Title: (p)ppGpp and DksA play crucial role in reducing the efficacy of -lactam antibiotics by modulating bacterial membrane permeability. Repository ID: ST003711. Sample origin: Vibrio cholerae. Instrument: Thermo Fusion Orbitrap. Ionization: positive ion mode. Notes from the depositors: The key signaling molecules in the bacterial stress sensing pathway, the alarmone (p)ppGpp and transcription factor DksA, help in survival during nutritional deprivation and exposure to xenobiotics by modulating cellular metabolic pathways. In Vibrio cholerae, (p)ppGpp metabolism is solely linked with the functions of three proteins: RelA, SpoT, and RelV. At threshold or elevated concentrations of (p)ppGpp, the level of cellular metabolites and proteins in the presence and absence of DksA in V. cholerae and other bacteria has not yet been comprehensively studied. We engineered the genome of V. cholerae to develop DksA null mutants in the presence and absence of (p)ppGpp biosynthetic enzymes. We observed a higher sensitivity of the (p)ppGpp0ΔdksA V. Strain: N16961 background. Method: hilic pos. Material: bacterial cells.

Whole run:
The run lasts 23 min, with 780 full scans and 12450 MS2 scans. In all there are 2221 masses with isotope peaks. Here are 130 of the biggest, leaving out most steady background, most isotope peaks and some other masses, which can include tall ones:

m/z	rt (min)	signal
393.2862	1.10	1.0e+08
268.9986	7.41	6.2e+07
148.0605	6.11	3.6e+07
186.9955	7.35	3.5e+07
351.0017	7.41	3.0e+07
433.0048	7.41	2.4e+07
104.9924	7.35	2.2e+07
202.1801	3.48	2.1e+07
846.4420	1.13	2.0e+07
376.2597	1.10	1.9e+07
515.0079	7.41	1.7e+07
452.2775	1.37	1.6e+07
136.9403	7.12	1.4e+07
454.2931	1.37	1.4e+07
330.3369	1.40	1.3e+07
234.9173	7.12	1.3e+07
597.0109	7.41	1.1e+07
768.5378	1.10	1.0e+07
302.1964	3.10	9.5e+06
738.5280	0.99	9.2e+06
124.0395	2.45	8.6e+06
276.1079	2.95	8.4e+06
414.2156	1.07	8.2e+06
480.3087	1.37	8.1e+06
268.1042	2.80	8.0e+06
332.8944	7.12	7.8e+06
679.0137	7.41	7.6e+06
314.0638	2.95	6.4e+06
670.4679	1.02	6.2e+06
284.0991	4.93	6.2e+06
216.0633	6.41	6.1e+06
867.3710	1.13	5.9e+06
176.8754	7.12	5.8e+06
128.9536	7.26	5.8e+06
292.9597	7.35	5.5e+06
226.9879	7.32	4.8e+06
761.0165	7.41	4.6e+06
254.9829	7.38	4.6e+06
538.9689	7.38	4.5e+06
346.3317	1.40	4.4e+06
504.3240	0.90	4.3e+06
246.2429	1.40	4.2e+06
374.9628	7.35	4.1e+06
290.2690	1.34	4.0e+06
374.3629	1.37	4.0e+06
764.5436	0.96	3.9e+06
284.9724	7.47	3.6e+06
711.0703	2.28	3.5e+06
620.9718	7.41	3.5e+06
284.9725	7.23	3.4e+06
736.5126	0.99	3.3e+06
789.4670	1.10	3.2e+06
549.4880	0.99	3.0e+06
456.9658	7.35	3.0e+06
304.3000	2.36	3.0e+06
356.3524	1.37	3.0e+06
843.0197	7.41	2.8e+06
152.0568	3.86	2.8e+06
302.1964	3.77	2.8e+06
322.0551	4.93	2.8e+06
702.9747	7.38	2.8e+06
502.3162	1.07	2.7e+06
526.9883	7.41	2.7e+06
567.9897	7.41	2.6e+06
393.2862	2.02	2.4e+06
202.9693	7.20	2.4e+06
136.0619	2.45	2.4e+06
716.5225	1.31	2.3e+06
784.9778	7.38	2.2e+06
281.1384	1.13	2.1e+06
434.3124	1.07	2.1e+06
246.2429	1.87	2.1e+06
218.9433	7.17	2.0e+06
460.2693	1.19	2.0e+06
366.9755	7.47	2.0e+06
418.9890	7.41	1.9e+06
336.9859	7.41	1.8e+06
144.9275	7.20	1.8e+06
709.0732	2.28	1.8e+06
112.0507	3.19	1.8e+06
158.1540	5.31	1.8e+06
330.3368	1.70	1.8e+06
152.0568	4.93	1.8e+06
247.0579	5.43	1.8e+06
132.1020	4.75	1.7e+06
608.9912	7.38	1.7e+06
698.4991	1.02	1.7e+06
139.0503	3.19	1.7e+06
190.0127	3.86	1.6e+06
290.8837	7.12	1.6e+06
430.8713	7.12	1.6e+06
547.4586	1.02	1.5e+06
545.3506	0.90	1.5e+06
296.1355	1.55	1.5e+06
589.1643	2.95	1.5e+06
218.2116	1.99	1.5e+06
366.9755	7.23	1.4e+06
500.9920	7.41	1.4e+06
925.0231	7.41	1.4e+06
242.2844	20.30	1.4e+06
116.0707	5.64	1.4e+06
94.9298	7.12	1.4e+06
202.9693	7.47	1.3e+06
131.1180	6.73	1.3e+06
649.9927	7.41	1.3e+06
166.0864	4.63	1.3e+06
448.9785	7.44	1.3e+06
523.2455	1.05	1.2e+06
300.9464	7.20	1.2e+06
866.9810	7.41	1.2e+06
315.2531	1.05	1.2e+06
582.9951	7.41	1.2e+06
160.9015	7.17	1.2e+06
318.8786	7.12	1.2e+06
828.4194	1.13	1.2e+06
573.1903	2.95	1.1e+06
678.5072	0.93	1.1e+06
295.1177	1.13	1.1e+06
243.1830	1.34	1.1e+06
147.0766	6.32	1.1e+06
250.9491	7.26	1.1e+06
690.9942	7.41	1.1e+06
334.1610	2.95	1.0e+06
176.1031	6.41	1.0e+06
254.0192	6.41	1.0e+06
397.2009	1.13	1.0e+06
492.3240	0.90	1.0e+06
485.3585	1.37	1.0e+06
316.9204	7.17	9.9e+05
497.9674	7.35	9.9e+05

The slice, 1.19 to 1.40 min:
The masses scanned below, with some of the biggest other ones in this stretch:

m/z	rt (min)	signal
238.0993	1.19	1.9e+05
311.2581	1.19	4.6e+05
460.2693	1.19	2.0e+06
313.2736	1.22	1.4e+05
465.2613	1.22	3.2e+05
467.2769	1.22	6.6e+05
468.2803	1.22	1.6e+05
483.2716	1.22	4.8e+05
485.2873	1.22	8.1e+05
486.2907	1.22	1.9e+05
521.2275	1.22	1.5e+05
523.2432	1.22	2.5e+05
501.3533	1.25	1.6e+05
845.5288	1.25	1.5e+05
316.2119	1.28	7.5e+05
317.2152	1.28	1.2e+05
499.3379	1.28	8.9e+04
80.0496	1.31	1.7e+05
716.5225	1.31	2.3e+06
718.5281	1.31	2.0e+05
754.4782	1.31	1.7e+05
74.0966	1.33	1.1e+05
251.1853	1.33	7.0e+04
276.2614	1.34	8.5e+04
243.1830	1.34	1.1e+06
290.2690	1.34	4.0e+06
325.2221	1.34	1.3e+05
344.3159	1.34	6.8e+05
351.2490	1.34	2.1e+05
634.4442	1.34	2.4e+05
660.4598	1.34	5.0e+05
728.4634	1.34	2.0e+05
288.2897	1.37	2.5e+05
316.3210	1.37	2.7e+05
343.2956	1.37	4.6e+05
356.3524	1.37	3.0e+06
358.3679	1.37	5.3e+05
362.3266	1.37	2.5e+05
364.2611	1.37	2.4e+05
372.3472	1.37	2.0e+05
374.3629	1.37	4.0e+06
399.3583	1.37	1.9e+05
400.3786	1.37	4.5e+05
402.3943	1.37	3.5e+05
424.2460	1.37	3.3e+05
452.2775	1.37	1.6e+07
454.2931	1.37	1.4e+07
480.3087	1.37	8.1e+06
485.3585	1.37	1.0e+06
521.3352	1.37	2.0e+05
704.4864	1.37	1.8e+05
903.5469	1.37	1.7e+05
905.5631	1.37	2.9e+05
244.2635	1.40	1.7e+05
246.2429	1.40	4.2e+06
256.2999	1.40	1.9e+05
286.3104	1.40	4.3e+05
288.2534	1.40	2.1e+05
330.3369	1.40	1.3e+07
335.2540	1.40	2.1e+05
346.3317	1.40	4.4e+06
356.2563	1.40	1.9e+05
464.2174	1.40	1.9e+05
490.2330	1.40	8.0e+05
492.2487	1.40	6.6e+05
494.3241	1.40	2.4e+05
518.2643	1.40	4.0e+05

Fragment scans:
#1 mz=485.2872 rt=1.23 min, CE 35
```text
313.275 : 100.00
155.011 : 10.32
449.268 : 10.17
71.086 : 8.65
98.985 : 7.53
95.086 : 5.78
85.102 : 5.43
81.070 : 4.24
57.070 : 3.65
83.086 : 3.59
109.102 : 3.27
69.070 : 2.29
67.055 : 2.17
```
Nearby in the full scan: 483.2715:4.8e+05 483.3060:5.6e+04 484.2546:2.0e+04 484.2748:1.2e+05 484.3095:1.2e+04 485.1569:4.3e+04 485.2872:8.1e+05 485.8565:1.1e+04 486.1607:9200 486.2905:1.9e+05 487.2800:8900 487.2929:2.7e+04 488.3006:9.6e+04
[M+H]+ of C22H45O9P. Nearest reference: LPG 16:0; the fit is partial. Class: lysophosphatidylglycerol.
Fragment ions: 109.102 C8H13+; 155.011 C3H8O5P+; 313.275 C19H37O3+ (loss of C3H9O6P); 449.268 C22H42O7P+ (loss of 2 H2O)

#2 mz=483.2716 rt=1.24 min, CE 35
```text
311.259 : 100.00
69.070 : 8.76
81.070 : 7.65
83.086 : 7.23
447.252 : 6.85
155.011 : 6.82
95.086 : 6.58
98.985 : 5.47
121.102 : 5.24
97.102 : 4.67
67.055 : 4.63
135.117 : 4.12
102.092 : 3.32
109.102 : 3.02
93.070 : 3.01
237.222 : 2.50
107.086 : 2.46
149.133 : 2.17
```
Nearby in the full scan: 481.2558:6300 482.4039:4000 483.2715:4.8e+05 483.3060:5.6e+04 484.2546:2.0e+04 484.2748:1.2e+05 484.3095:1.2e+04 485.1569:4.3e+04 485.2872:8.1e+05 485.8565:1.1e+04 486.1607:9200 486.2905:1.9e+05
Ion C22H44O9P+, likely [M+H]+ of C22H43O9P; structure open. (p = 0.97).
Fragment ions: 67.055 C5H7+; 69.070 C5H9+; 81.070 C6H9+; 83.086 C6H11+; 95.086 C7H11+; 97.102 C7H13+; 98.985 H4O4P+; 121.102 C9H13+; 135.117 C10H15+; 155.011 C3H8O5P+; 311.259 C19H35O3+ (loss of C3H9O6P); 447.252 C22H40O7P+ (loss of 2 H2O)

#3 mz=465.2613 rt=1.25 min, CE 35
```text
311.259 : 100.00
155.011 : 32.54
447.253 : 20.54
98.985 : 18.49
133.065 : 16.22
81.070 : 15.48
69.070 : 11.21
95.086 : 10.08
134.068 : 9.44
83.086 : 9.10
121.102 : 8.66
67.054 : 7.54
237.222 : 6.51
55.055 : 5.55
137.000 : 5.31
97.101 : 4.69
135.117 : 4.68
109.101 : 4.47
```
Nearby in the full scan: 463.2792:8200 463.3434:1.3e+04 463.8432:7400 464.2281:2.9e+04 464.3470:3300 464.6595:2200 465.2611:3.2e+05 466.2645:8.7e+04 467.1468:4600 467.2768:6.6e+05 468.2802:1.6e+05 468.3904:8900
Elutes with scan 2, and the two masses fit one molecule, C22H43O9P, as [M+H]+ there and [M+H-H2O]+ here. Likely the lipid LPG 16:1 (C22H43O9P, [M+H-H2O]+). This ion alone may not settle the call. (p = 0.86).
Fragment ions: 55.055 C4H7+; 67.054 C5H7+; 69.070 C5H9+; 81.070 C6H9+; 83.086 C6H11+; 95.086 C7H11+; 97.101 C7H13+; 98.985 H4O4P+; 109.101 C8H13+; 121.102 C9H13+; 133.065 C9H9O+; 135.117 C10H15+; 137.000 C3H6O4P+; 155.011 C3H8O5P+; 237.222 C16H29O+; 311.259 C19H35O3+ (loss of C3H7O5P); 447.253 C22H40O7P+ (loss of H2O)

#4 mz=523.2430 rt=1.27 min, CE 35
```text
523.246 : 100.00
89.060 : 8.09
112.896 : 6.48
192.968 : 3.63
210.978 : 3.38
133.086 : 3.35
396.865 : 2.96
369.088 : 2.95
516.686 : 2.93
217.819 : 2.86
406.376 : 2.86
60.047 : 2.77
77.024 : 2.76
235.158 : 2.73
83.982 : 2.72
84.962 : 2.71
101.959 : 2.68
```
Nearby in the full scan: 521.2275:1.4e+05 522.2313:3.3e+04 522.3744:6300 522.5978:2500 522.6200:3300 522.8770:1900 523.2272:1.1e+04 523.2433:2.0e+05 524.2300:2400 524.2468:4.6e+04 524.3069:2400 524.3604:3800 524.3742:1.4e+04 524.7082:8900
Elutes with scan 1, and the two masses fit one molecule, C22H45O9P, as [M+H]+ there and [M+K]+ here. The ion is then C22H45KO9P+.

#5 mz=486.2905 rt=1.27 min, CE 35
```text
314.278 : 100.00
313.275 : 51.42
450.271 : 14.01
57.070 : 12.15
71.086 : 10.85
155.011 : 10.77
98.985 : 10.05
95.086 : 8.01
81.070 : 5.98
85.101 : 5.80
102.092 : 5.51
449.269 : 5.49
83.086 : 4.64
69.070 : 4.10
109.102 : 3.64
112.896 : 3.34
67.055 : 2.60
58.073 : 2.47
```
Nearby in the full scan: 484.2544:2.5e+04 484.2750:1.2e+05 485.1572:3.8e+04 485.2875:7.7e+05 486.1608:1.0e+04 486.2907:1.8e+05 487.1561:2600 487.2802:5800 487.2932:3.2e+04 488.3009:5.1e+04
Ion formula C22H46O9P+; adduct and structure open. What was isolated is the M+1 isotope of that ion.

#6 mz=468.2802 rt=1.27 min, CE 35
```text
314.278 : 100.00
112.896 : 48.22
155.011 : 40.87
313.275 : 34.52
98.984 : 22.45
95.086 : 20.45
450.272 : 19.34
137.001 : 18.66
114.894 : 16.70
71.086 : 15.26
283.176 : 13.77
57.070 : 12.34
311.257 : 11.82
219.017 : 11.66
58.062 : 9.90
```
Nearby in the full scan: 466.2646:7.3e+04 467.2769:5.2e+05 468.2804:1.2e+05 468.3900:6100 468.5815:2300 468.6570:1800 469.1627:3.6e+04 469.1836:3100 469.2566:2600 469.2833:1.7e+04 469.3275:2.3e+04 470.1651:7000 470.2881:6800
Precursor loses H2O to 450.272.

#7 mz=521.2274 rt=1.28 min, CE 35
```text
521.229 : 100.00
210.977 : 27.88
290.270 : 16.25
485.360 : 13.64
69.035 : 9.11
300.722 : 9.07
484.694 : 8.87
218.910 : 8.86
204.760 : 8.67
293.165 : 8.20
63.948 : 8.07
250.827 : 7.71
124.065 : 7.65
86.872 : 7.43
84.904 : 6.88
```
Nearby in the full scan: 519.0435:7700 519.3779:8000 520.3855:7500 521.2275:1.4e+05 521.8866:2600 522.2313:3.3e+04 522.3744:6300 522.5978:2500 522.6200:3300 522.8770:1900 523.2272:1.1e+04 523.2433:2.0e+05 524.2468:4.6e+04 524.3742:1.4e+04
Elutes with scan 2, and together they fit one molecule, C22H43O9P, as [M+H]+ there and [M+K]+ here. So this ion is probably C22H43KO9P+.

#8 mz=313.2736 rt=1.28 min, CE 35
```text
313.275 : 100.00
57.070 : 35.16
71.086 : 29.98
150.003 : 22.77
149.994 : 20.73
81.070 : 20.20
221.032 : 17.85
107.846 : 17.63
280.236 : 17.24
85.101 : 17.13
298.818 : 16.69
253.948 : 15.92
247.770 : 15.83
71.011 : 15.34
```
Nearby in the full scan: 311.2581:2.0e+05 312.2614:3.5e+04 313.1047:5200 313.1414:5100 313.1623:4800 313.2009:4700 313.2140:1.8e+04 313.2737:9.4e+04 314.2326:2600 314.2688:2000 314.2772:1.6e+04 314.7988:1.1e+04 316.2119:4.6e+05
Best ion formula, uncertain: C19H37O3+.

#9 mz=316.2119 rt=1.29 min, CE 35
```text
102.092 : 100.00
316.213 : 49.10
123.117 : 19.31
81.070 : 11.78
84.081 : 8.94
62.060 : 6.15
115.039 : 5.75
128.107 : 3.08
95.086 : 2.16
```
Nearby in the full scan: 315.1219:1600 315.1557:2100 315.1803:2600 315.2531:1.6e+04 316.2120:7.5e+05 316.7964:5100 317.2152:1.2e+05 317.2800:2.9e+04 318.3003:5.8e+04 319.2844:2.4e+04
Ion C16H30NO5+, likely [M+H]+ of C16H29NO5; structure open. (p = 0.90). Class: Fatty Acyls.
Chance of each structure for C16H29NO5 [M+H]+: 0.11 COC(=O)CCC(=O)OCCN1C(C)(C)CC(O)CC1(C)C; 0.03 CC1(C)CC(OC(=O)CCCC(=O)O)CC(C)(C)N1CCO (in silico); 0.03 COC(=O)CCC(=O)OC1CC(C)(C)N(CCO)C(C)(C)C1 (in silico); 0.83 other
Fragment ions: 62.060 C2H8NO+; 81.070 C6H9+; 84.081 C5H10N+; 102.092 C5H12NO+; 115.039 C5H7O3+; 123.117 C9H15+ (loss of C7H15NO5); 316.213 C16H30NO5+ precursor

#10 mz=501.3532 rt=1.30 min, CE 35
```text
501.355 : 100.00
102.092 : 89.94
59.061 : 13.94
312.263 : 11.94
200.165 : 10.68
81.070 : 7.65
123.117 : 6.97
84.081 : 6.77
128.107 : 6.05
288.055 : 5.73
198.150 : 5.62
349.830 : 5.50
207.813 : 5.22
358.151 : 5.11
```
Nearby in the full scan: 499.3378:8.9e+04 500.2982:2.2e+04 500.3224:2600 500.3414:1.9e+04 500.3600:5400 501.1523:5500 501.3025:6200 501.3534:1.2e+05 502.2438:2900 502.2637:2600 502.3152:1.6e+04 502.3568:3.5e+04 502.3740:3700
Formula candidates: C26H49N2O7+, score 0.68. Under C26H49N2O7+: assigned ions: 200.165 C11H22NO2+, 198.150 C11H20NO2+, 128.107 C7H14NO+, 123.117 C9H15+, 102.092 C5H12NO+, 84.081 C5H10N+, 81.070 C6H9+, 59.061 C2H7N2+.

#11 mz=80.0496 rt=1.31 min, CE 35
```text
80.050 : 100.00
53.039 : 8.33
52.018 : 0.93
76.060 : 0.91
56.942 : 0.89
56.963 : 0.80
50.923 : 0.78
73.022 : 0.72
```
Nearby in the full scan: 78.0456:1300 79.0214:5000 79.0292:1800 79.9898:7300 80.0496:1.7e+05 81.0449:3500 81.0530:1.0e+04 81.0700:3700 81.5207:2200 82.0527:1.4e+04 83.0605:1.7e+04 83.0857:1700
[M+H]+ of C5H5N; best candidate, uncertain: Pyridine, c1ccncc1. (p = 0.61).
Chance of each structure for C5H5N [M+H]+: 0.61 Pyridine, c1ccncc1; 0.39 other
Fragment ions: 52.018 C3H2N+ (loss of C2H4); 53.039 C4H5+ (loss of HCN); 80.050 C5H6N+ precursor

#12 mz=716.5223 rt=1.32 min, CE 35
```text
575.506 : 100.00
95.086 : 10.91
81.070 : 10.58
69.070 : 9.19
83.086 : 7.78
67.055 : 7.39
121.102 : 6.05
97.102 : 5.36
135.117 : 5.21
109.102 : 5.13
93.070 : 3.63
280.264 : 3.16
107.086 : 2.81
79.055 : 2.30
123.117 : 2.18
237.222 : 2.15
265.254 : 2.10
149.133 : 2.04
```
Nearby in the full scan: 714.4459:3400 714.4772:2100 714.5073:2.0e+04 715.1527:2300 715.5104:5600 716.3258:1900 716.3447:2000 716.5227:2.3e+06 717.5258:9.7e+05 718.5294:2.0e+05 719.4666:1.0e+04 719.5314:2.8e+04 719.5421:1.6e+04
[M+H]+ of PE 34:2, C39H74NO8P (rule-based lipid annotation).
Fragment ions: 67.055 C5H7+; 69.070 C5H9+; 81.070 C6H9+; 83.086 C6H11+; 95.086 C7H11+; 97.102 C7H13+; 109.102 C8H13+; 121.102 C9H13+; 135.117 C10H15+; 575.506 C37H67O4+ (loss of C2H8NO4P)

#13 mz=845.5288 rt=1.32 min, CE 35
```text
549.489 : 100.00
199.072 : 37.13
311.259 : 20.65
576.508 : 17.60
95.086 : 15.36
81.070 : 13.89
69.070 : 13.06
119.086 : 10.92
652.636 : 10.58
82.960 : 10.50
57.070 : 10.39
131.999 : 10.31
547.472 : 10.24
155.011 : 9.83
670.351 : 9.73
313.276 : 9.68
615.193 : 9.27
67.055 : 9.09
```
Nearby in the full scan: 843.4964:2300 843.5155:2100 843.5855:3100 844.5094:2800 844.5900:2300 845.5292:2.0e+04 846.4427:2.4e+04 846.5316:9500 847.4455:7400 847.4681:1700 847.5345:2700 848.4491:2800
Not annotated.

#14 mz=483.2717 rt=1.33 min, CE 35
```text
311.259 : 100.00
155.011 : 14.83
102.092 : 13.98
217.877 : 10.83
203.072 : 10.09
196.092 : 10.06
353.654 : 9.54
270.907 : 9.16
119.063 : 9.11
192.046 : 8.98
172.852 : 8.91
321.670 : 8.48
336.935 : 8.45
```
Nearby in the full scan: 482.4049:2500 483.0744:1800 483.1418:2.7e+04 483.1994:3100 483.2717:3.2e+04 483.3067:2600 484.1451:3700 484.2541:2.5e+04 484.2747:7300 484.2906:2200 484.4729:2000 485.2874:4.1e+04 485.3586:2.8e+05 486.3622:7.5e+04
Comes out with scan 3, and the two masses fit one molecule, C22H43O9P, as [M+H-H2O]+ there and [M+H]+ here. A weak lead: LPG 16:1, C22H43O9P, [M+H]+. This ion alone may not settle the call. (p = 0.56) The spectrum may be mixed.
Fragment ions: 155.011 C3H8O5P+; 203.072 C12H11O3+; 311.259 C19H35O3+ (loss of C3H9O6P)

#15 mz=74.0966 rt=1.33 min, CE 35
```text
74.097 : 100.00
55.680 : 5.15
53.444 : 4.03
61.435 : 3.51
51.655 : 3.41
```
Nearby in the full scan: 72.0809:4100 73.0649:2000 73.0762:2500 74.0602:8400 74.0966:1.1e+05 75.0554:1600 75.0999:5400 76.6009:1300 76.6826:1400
Best ion formula, uncertain: C4H12N+. A better scan would help confirm this.

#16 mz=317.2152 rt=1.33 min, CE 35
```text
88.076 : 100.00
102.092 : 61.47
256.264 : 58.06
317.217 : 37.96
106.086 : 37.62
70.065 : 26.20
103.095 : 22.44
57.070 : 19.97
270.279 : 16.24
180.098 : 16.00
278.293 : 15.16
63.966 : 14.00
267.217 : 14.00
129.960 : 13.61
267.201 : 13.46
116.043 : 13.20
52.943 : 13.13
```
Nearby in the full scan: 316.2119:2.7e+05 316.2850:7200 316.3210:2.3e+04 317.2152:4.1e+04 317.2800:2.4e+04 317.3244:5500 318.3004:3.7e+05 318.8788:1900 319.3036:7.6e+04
Ion C16H30NO5+, likely [M+H]+ of C16H29NO5; structure open. What was isolated is the M+1 isotope of that ion. (p = 0.85)

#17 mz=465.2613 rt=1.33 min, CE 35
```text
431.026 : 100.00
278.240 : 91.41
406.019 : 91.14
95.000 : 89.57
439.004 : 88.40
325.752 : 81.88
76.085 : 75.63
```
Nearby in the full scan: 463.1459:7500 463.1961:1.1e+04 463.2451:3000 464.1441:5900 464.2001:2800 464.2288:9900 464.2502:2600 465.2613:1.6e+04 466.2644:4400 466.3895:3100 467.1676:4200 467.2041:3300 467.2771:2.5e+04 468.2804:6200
Comes out with scan 2, and the two masses fit one molecule, C22H43O9P, as [M+H]+ there and [M+H-H2O]+ here. So this ion is probably C22H42O8P+.

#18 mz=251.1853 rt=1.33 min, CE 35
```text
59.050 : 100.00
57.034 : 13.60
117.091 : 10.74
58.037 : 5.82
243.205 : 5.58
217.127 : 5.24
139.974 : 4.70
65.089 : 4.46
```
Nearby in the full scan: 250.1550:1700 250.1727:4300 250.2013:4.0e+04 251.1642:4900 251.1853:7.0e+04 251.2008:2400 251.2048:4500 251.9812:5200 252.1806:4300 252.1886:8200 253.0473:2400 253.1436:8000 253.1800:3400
Tentatively Tetrapropylene glycol, CC(O)COC(C)COC(C)COC(C)CO or a related isomer (C12H26O5, [M+H]+). (p = 0.51). Class: Organooxygen compounds.
Chance of each structure for C12H26O5 [M+H]+: 0.38 Tetrapropylene glycol, CC(O)COC(C)COC(C)COC(C)CO; 0.07 CC(O)COCC(C)OC(C)COCC(C)O; 0.06 1-[2-[2-(2-hydroxypropoxy)propoxy]propoxy]propan-2-ol, CC(O)COCC(C)OCC(C)OCC(C)O; 0.04 3-[3-[3-(3-hydroxypropoxy)propoxy]propoxy]propan-1-ol, OCCCOCCCOCCCOCCCO; 0.45 other
Fragment ions: 57.034 C3H5O+; 59.050 C3H7O+ (loss of C9H20O4); 117.091 C6H13O2+ (loss of C6H14O3)

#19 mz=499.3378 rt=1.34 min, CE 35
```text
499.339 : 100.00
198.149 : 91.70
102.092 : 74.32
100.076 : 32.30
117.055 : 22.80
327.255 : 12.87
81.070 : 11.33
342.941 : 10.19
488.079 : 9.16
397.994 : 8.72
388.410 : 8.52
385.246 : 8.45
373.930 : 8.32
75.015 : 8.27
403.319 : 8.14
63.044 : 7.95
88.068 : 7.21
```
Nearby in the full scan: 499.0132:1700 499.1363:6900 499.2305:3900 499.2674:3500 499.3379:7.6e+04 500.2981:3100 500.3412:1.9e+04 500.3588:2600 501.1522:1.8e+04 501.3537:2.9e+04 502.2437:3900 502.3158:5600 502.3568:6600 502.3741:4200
Formula candidates: C26H47N2O7+, score 0.77. Under C26H47N2O7+: fragment formulas: 403.319 C21H43N2O5+, 327.255 C19H35O4+, 198.149 C11H20NO2+, 117.055 C5H9O3+, 102.092 C5H12NO+, 100.076 C5H10NO+, 81.070 C6H9+, 63.044 C2H7O2+.

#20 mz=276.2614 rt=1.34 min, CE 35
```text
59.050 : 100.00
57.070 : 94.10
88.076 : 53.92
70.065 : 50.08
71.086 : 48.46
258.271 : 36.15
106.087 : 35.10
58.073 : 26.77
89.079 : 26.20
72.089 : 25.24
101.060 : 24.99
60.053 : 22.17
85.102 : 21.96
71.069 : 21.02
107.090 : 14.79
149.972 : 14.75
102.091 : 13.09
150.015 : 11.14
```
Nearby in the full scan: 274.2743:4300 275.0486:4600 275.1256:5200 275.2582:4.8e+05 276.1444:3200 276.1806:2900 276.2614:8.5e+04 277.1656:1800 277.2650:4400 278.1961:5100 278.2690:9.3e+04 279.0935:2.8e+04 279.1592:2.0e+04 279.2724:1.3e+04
Not annotated.

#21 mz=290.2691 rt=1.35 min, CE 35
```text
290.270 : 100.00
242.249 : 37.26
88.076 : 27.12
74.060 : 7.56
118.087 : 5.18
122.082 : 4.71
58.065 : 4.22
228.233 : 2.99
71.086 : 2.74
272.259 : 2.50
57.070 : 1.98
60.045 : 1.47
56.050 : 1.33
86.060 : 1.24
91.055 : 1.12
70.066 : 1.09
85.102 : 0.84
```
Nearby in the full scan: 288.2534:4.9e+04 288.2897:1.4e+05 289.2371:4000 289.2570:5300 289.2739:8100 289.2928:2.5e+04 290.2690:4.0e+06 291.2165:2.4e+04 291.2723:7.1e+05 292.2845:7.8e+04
Best ion formula, uncertain: C16H36NO3+. (p = 0.50).
Fragment ions: 57.070 C4H9+; 58.065 C3H8N+; 71.086 C5H11+; 74.060 C3H8NO+; 88.076 C4H10NO+; 118.087 C5H12NO2+ (loss of C11H24O); 122.082 C4H12NO3+ (loss of C12H24); 228.233 C14H30NO+ (loss of C2H6O2); 242.249 C15H32NO+ (loss of CH4O2); 272.259 C16H34NO2+ (loss of H2O); 290.270 C16H36NO3+ precursor

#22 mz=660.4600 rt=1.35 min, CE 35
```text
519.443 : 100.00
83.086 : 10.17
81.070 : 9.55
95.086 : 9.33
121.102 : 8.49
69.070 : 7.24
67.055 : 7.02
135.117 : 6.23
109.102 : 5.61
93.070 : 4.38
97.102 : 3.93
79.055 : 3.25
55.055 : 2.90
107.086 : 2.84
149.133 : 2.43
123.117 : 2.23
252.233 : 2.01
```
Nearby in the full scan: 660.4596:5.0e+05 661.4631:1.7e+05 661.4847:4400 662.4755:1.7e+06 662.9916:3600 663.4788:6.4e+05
PE 30:2, C35H66NO8P, [M+H]+; phosphatidylethanolamine by its class-specific fragments.
Fragment ions: 67.055 C5H7+; 69.070 C5H9+; 81.070 C6H9+; 83.086 C6H11+; 93.070 C7H9+; 95.086 C7H11+; 109.102 C8H13+; 121.102 C9H13+; 135.117 C10H15+; 519.443 C33H59O4+ (loss of C2H8NO4P)

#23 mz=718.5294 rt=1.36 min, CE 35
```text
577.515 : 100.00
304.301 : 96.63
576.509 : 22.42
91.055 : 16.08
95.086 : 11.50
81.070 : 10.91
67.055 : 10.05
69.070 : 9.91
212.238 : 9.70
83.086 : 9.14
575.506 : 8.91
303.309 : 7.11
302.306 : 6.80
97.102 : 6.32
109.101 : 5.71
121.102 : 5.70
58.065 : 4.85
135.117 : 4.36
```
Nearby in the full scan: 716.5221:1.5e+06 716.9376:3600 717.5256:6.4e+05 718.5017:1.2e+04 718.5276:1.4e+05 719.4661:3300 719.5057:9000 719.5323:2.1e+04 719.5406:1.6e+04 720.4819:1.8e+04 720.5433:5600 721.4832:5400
A weak lead: PE 34:2, C39H74NO8P, [M+H]+. What was isolated is the M+2 isotope of that ion. (p = 0.65)

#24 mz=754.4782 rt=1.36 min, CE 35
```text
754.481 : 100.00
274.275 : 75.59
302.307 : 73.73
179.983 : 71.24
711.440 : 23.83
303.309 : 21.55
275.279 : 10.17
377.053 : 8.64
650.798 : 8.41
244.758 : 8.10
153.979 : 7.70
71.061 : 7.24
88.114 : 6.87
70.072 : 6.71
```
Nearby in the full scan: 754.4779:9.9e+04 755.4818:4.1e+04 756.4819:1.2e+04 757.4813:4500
Comes out with scan 12, and the two masses fit one molecule, C39H74NO8P, as [M+H]+ there and [M+K]+ here. Likely the lipid PE 34:2 (C39H74NO8P, [M+K]+). This ion alone may not settle the call. (p = 0.76).
Fragment ions: 179.983 C2H8KNO4P+; 274.275 C16H36NO2+; 302.307 C18H40NO2+; 711.440 C37H69KO8P+ (loss of C2H5N); 754.481 C39H74KNO8P+ precursor

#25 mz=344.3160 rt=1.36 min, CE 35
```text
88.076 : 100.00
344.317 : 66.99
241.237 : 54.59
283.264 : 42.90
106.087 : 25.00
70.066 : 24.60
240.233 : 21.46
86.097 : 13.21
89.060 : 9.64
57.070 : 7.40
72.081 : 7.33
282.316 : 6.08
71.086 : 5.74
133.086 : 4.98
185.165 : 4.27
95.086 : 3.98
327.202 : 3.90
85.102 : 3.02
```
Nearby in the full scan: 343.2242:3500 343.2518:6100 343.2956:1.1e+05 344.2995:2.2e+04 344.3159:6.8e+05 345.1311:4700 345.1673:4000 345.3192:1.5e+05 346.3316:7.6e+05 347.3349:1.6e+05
Tentatively N,N-bis(2-hydroxyethyl)hexadecanamide, CCCCCCCCCCCCCCCC(=O)N(CCO)CCO or a related isomer (C20H41NO3, [M+H]+). (p = 0.52). Class: Fatty Acyls.
Fragment ions: 57.070 C4H9+; 70.066 C4H8N+; 71.086 C5H11+; 72.081 C4H10N+; 86.097 C5H12N+; 88.076 C4H10NO+; 106.087 C4H12NO2+; 240.233 C15H30NO+ (loss of C5H12O2); 282.316 C19H40N+ (loss of CH2O3); 283.264 C18H35O2+ (loss of C2H7NO); 344.317 C20H42NO3+ precursor

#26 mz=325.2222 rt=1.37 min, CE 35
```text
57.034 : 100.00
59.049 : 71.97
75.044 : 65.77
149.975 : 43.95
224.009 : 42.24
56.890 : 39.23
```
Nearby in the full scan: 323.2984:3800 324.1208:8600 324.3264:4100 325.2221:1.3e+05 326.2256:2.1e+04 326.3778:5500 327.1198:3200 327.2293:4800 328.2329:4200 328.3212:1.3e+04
Best ion formula, uncertain: C15H33O7+. (p = 0.70).
Chance of each structure for C15H32O7 [M+H]+: 0.12 CC(O)COC(C)COC(CO)COC(C)COC(C)CO (in silico); 0.03 CC(O)COC(C)COCC(O)COC(C)COC(C)CO; 0.85 other
Fragment ions: 57.034 C3H5O+; 59.049 C3H7O+; 75.044 C3H7O2+

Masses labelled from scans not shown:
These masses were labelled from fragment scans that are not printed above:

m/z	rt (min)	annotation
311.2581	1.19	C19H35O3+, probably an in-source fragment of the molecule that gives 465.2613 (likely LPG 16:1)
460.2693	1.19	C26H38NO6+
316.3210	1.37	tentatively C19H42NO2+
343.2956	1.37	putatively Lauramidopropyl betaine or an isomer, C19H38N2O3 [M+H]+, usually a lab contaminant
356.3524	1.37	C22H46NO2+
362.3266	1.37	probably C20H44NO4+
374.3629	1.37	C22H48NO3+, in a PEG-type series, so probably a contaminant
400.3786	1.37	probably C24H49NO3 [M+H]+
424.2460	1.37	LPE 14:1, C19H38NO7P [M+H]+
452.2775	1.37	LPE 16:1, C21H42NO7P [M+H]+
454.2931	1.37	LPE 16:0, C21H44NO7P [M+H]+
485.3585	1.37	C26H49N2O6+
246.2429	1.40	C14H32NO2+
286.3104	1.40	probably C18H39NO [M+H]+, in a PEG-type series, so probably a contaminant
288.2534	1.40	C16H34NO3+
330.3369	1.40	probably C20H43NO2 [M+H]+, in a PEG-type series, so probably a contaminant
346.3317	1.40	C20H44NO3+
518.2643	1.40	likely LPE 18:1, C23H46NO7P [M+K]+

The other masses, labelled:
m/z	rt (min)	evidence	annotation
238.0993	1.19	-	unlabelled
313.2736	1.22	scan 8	tentatively C19H37O3+
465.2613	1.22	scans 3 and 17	likely LPG 16:1, C22H43O9P [M+H-H2O]+
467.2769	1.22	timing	probably [M+H-H2O]+ of the molecule that gives 485.2873 (tentatively LPG 16:0 or an isomer)
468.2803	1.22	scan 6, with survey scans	probably an isotope peak of 467.2769
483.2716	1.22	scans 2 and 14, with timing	probably [M+H]+ of the molecule that gives 465.2613 (likely LPG 16:1)
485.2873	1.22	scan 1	tentatively LPG 16:0 or an isomer, C22H45O9P [M+H]+
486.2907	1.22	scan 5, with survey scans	probably an isotope peak of 485.2873
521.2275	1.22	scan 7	probably C22H43KO9P+
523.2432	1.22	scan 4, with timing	probably [M+K]+ of the molecule that gives 485.2873 (tentatively LPG 16:0 or an isomer)
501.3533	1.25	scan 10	unlabelled
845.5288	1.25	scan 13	unlabelled
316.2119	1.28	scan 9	probably C16H29NO5 [M+H]+
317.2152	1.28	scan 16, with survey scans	probably an isotope peak of 316.2119
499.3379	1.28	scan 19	unlabelled
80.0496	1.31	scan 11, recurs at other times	tentatively Pyridine, C5H5N [M+H]+, usually a lab contaminant (perhaps background, or a peak's tail)
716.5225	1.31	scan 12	PE 34:2, C39H74NO8P [M+H]+
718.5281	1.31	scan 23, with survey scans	probably an isotope peak of 716.5225
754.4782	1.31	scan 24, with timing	probably [M+K]+ of the molecule that gives 716.5225 (PE 34:2)
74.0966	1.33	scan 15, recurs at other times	tentatively C4H12N+ (perhaps background, or a peak's tail)
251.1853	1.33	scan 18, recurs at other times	tentatively Tetrapropylene glycol or an isomer, C12H26O5 [M+H]+, usually a lab contaminant (perhaps background, or a peak's tail)
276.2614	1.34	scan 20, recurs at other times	unlabelled (perhaps background, or a peak's tail)
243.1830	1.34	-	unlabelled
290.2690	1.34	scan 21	tentatively C16H36NO3+
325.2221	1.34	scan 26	tentatively C15H33O7+
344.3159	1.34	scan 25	tentatively N,N-bis(2-hydroxyethyl)hexadecanamide or an isomer, C20H41NO3 [M+H]+, usually a lab contaminant
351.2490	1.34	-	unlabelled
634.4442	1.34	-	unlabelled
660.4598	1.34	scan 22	PE 30:2, C35H66NO8P [M+H]+
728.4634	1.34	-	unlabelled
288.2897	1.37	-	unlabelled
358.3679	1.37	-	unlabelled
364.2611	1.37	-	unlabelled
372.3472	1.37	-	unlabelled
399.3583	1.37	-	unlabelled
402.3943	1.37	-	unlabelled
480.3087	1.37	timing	probably [M+H]+ of the molecule that gives 518.2643 (likely LPE 18:1)
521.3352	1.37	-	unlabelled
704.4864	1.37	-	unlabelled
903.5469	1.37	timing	probably [2M+H]+ of the molecule that gives 452.2775 (LPE 16:1)
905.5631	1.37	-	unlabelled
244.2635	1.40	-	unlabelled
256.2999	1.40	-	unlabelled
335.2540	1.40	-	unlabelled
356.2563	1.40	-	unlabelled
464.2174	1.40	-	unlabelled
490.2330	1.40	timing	probably [M+K]+ of the molecule that gives 452.2775 (LPE 16:1)
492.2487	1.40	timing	probably [M+K]+ of the molecule that gives 454.2931 (LPE 16:0)
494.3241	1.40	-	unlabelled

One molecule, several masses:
- At 1.22 min, 3 masses probably come from one molecule, likely LPG 16:1 (C22H43O9P): 465.2613 [M+H-H2O]+, 483.2716 [M+H]+ and 311.2581 fragment.
- At 1.22 min, 3 masses probably come from one molecule, tentatively LPG 16:0 or an isomer (C22H45O9P): 485.2873 [M+H]+, 523.2432 [M+K]+ and 467.2769 [M+H-H2O]+.
- At 1.31 min, 2 masses probably come from one molecule, PE 34:2 (C39H74NO8P): 716.5225 [M+H]+ and 754.4782 [M+K]+.
- At 1.37 min, 3 masses probably come from one molecule, LPE 16:1 (C21H42NO7P): 452.2775 [M+H]+, 490.2330 [M+K]+ and 903.5469 [2M+H]+.
- At 1.37 min, 2 masses probably come from one molecule, LPE 16:0 (C21H44NO7P): 454.2931 [M+H]+ and 492.2487 [M+K]+.
- At 1.40 min, 2 masses probably come from one molecule, likely LPE 18:1 (C23H46NO7P): 518.2643 [M+K]+ and 480.3087 [M+H]+.